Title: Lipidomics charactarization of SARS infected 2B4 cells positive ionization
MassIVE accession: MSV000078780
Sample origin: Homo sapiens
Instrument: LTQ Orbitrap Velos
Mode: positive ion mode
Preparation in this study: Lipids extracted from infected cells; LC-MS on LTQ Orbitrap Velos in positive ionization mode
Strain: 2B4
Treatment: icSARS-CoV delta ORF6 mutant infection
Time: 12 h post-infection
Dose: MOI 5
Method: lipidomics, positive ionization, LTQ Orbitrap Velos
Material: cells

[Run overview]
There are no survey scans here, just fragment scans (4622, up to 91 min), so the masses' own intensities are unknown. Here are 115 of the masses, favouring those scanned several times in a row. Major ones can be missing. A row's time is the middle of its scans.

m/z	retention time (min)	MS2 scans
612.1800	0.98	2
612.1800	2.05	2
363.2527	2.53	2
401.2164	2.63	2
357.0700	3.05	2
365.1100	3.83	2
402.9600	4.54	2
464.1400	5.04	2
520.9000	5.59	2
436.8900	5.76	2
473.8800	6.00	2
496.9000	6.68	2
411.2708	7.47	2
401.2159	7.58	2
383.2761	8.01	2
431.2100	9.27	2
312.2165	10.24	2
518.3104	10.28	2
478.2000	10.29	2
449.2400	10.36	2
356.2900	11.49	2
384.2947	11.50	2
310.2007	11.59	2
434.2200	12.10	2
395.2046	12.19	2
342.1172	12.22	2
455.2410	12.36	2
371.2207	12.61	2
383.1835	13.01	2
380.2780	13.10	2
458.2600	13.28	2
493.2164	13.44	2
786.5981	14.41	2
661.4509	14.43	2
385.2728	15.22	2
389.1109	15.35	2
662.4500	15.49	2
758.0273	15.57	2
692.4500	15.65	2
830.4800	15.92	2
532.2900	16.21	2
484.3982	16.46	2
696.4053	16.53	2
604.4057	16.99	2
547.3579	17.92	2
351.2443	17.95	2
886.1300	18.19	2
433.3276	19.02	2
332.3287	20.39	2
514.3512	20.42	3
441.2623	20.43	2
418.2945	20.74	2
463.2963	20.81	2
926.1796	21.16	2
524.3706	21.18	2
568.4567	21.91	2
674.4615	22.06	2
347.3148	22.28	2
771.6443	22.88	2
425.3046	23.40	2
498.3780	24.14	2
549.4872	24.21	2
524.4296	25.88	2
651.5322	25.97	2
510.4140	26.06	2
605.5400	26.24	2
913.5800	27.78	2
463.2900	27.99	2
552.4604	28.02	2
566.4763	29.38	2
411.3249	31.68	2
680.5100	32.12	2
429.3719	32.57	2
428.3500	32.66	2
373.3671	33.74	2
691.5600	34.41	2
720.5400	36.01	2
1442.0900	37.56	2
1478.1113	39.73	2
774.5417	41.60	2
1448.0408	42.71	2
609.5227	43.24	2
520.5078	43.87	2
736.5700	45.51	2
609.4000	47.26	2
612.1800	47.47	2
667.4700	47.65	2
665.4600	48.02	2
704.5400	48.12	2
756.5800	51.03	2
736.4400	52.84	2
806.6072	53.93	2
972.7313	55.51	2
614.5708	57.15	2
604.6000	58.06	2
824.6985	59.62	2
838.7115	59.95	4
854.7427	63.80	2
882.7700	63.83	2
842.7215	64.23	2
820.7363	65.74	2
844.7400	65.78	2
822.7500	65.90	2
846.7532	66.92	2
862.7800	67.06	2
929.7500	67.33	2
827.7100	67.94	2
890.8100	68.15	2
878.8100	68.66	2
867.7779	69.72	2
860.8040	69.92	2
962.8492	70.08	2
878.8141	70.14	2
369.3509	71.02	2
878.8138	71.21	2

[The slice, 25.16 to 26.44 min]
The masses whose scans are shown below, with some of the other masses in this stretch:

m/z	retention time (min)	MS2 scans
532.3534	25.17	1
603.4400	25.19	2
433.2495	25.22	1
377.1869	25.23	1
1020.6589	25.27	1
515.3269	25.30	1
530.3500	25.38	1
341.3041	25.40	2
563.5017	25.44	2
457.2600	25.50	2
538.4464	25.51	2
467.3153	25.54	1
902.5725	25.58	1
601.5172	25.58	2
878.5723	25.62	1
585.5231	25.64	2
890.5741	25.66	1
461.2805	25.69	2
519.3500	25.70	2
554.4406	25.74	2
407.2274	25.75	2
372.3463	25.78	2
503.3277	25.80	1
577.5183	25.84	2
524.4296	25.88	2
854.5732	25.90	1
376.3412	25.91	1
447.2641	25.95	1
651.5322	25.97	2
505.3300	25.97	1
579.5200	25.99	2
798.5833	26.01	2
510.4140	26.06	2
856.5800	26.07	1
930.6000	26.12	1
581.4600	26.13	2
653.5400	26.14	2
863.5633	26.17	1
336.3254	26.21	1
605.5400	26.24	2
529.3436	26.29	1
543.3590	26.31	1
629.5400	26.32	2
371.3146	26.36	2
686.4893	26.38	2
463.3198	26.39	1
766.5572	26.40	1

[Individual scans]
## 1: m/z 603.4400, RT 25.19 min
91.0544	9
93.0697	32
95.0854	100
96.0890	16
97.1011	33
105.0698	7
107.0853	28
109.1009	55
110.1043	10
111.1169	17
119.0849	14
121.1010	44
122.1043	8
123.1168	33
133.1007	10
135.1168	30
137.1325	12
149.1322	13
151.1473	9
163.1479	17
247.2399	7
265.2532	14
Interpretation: Tentative formulas, best first: C40H59O4+ 0.58. The first would be C40H58O4 as [M+H]+. Assuming C40H59O4+: fragments: 265.2532 C18H33O+, 163.1479 C12H19+, 151.1473 C11H19+, 149.1322 C11H17+, 137.1325 C10H17+, 135.1168 C10H15+, 133.1007 C10H13+, 123.1168 C9H15+, 121.1010 C9H13+, 119.0849 C9H11+, 111.1169 C8H15+, 109.1009 C8H13+, 107.0853 C8H11+, 105.0698 C8H9+, 97.1011 C7H13+, 95.0854 C7H11+, 93.0697 C7H9+, 91.0544 C7H7+. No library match.

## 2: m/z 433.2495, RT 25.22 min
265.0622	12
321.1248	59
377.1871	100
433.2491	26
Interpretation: C25H38O4P+; most likely C25H37O4P as [M+H]+. No structure assigned.
Fragment ions: 265.0622: C13H14O4P+ (loss of C12H24); 321.1248: C17H22O4P+ (loss of C8H16); 377.1871: C21H30O4P+ (loss of C4H8); 433.2491: C25H38O4P+ precursor

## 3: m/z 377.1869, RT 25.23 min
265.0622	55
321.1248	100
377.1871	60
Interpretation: Ion formula probably C21H30O4P+. Class: Organic phosphoric acids and derivatives.
Candidates for C21H29O4P [M+H]+, with the chance of each: bis(4-tert-butylphenyl) methyl phosphate, COP(=O)(Oc1ccc(C(C)(C)C)cc1)Oc1ccc(C(C)(C)C)cc1 (0.21); bis(2-tert-butylphenyl) methyl phosphate, COP(=O)(Oc1ccccc1C(C)(C)C)Oc1ccccc1C(C)(C)C (0.04); something else (0.75)
Fragment ions: 265.0622: C13H14O4P+ (loss of C8H16); 321.1248: C17H22O4P+ (loss of C4H8); 377.1871: C21H30O4P+ precursor

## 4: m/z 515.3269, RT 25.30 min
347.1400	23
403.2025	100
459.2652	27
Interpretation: C31H48O4P+; most likely C31H47O4P as [M+H]+. No structure assigned.
Fragment ions: 347.1400: C19H24O4P+ (loss of C12H24); 403.2025: C23H32O4P+ (loss of C8H16); 459.2652: C27H40O4P+ (loss of C4H8)

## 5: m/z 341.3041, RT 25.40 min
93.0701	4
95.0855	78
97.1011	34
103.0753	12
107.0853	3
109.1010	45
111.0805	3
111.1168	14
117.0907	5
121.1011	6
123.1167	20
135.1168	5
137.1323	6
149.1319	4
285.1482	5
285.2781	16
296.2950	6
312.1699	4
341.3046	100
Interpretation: Tentatively the lipid MG 18:0 (C21H42O4, [M+H-H2O]+).
Fragment ions: 93.0701: C7H9+; 95.0855: C7H11+; 97.1011: C7H13+; 103.0753: C5H11O2+; 107.0853: C8H11+; 109.1010: C8H13+; 111.0805: C7H11O+; 111.1168: C8H15+; 117.0907: C6H13O2+; 121.1011: C9H13+; 123.1167: C9H15+; 135.1168: C10H15+; 137.1323: C10H17+; 149.1319: C11H17+; 285.2781: C18H37O2+ (loss of C3H4O); 341.3046: C21H41O3+ precursor

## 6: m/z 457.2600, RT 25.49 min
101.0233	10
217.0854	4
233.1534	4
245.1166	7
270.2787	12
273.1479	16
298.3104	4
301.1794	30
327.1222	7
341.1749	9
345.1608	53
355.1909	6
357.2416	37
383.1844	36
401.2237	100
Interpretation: Small ions: 101.0233 C4H5O3+. Tentative formulas, best first: C28H33N4O2+ 0.13. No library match.

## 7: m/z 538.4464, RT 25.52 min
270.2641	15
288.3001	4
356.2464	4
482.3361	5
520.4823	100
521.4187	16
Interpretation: Ion formula probably C32H60NO5+. This scan alone may not settle the call.

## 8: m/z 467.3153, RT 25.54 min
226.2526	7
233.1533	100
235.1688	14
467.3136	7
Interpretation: Ion formula probably C30H43O4+.
Fragment ions: 233.1533: C15H21O2+; 235.1688: C15H23O2+; 467.3136: C30H43O4+ precursor

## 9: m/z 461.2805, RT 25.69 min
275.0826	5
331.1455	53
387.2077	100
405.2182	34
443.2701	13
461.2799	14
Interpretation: Losses from the precursor: H2O to 443.2701, C4H8 to 405.2182. Tentative formulas, best first: C27H42O4P+ 0.57. The first would be C27H41O4P as [M+H]+. Assuming C27H42O4P+: peaks explained: 443.2701 C27H40O3P+, 405.2182 C23H34O4P+, 387.2077 C23H32O3P+, 331.1455 C19H24O3P+, 275.0826 C15H16O3P+. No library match.

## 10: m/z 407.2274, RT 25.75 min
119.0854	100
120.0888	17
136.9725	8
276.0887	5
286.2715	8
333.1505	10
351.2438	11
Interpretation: Ion formula probably C20H39O4S2+. This scan alone may not settle the call.
Candidates for C20H38O4S2 [M+H]+, with the chance of each: CCCCC(CC)COC(=O)CSSCC(=O)OCC(CC)CCCC (0.23); CCCCC(CCC)OC(=O)CSSCC(=O)OC(CCC)CCCC (0.04); CCCCCC(CC)OC(=O)CSSCC(=O)OC(CC)CCCCC (0.03); something else (0.70)
Fragment ions: 119.0854: C9H11+; 136.9725: C3H5O2S2+

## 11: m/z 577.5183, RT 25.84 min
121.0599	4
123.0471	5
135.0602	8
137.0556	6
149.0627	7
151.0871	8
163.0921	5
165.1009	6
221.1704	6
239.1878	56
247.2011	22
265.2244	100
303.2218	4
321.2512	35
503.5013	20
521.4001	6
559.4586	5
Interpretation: Composition C37H69O4+; not identified further. This scan alone may not settle the call. Much of the strong signal is not assigned to this ion.

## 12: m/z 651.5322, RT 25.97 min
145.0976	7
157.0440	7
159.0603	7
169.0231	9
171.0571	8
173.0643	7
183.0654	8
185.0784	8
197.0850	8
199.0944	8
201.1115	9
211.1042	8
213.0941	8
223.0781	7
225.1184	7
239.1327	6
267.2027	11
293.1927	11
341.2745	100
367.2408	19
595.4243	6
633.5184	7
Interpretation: Composition C43H71O4+; not identified further. This scan alone may not settle the call. Much of the strong signal is not assigned to this ion.

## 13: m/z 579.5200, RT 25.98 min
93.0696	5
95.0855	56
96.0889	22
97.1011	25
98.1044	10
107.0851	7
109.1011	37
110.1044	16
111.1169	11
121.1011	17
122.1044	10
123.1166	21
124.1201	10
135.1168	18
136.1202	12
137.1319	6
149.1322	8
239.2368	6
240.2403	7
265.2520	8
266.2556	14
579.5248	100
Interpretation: Small ions: 149.1322 C11H17+, 137.1319 C10H17+, 135.1168 C10H15+, 123.1166 C9H15+, 121.1011 C9H13+, 111.1169 C8H15+, 109.1011 C8H13+, 107.0851 C8H11+, 97.1011 C7H13+, 95.0855 C7H11+, 93.0696 C7H9+. No formula scored well. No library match.

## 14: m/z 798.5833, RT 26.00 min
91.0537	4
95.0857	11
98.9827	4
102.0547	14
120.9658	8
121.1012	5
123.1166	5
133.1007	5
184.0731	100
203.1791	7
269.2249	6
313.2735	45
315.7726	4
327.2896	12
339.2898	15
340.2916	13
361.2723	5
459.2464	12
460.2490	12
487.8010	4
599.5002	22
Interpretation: Small ions: 133.1007 C10H13+, 121.1012 C9H13+, 102.0547 C4H8NO2+, 95.0857 C7H11+. No formula scored well. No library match.

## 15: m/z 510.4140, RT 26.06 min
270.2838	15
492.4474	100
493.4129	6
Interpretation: Composition C30H56NO5+; not identified further. This scan alone may not settle the call. Much of the strong signal is not assigned to this ion.

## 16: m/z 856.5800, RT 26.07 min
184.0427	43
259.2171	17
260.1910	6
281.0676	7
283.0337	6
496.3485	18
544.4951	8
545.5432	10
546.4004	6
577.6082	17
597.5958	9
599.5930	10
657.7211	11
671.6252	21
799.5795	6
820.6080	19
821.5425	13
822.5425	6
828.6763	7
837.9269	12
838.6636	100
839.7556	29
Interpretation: Ion formula probably C50H83NO8P+. This scan alone may not settle the call. Much of the strong signal is not assigned to this ion.

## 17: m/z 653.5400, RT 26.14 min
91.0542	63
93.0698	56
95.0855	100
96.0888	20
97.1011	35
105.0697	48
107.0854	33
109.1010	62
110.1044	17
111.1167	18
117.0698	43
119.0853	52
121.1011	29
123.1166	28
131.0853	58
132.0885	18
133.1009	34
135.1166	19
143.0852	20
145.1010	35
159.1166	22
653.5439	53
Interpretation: Small ions: 159.1166 C12H15+, 145.1010 C11H13+, 143.0852 C11H11+, 135.1166 C10H15+, 133.1009 C10H13+, 131.0853 C10H11+, 123.1166 C9H15+, 121.1011 C9H13+, 119.0853 C9H11+, 117.0698 C9H9+, 111.1167 C8H15+, 109.1010 C8H13+, 107.0854 C8H11+, 105.0697 C8H9+, 97.1011 C7H13+, 95.0855 C7H11+, 93.0698 C7H9+, 91.0542 C7H7+. No formula scored well. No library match.

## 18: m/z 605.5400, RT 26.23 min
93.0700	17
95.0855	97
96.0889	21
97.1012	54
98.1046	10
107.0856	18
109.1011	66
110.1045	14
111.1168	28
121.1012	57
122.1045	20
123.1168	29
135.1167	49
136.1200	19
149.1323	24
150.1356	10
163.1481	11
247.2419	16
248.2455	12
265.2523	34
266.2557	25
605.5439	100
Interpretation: Ion formula probably C39H71O4+.

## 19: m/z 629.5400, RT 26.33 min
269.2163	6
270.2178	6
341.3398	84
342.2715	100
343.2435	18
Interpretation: Ion formula probably C41H71O4+. The selected precursor is its M+2 isotope peak.

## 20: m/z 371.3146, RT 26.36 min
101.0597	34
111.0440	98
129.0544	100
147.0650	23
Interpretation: Likely Di(2-ethylhexyl) adipate, CCCCC(CC)COC(=O)CCCCC(=O)OCC(CC)CCCC (C22H42O4, [M+H]+). Class: Fatty Acyls.
Candidates for C22H42O4 [M+H]+, with the chance of each: Di(2-ethylhexyl) adipate, CCCCC(CC)COC(=O)CCCCC(=O)OCC(CC)CCCC (0.76); Dioctyl adipate, CCCCCCCCOC(=O)CCCCC(=O)OCCCCCCCC (0.07); something else (0.17)
Fragment ions: 101.0597: C5H9O2+; 111.0440: C6H7O2+; 129.0544: C6H9O3+; 147.0650: C6H11O4+

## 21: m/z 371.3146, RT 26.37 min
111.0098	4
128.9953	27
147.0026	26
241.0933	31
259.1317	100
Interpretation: Composition C22H43O4+; not identified further. This scan alone may not settle the call. Much of the strong signal is not assigned to this ion.

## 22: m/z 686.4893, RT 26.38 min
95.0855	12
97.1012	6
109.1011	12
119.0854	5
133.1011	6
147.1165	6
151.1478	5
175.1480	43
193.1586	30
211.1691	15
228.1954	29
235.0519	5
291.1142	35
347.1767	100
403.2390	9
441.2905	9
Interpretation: Small ions: 147.1165 C11H15+, 133.1011 C10H13+, 119.0854 C9H11+, 109.1011 C8H13+, 97.1012 C7H13+, 95.0855 C7H11+. Tentative formulas, best first: C41H69NO5P+ 0.31. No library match.

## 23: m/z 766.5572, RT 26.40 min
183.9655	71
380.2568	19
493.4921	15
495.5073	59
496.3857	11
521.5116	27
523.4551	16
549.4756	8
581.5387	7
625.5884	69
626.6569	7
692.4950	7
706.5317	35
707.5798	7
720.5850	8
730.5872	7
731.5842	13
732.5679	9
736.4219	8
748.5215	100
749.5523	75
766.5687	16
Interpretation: Ion formula probably C40H81NO10P+. This scan alone may not settle the call.

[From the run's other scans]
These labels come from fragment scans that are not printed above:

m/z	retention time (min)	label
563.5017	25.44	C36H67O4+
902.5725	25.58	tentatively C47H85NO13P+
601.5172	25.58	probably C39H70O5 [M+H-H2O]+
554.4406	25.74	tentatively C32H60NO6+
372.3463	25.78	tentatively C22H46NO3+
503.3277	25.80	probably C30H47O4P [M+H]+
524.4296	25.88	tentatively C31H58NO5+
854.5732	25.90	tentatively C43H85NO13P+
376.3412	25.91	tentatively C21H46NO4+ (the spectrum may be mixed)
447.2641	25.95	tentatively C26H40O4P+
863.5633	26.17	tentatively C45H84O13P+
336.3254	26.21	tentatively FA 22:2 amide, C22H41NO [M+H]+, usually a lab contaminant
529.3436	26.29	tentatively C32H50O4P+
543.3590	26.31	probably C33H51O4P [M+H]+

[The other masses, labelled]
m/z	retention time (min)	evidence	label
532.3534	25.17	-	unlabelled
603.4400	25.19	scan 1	unlabelled
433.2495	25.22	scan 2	probably C25H37O4P [M+H]+
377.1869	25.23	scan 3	tentatively C21H30O4P+
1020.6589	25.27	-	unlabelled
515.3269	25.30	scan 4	probably C31H47O4P [M+H]+
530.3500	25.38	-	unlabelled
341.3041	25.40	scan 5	tentatively MG 18:0, C21H42O4 [M+H-H2O]+
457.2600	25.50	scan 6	unlabelled
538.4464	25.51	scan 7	tentatively C32H60NO5+
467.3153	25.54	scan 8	tentatively C30H43O4+
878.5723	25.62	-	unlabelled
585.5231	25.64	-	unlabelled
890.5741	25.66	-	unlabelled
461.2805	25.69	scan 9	unlabelled
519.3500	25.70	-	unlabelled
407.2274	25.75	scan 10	tentatively C20H39O4S2+
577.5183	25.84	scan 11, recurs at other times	probably C37H69O4+ (the spectrum may be mixed) (perhaps background, or a peak's tail)
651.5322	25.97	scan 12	probably C43H71O4+ (the spectrum may be mixed)
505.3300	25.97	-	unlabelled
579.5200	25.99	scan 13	unlabelled
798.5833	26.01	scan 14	unlabelled
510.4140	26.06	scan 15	probably C30H56NO5+ (the spectrum may be mixed)
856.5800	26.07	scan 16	tentatively C50H83NO8P+ (the spectrum may be mixed)
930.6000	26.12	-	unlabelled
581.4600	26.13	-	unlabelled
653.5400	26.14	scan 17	unlabelled
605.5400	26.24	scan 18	perhaps an isotope peak of C39H71O4+
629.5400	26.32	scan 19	perhaps an isotope peak of C41H71O4+
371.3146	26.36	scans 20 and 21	likely Di(2-ethylhexyl) adipate, C22H42O4 [M+H]+, usually a lab contaminant
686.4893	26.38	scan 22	unlabelled
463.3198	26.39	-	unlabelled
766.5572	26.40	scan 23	tentatively C40H81NO10P+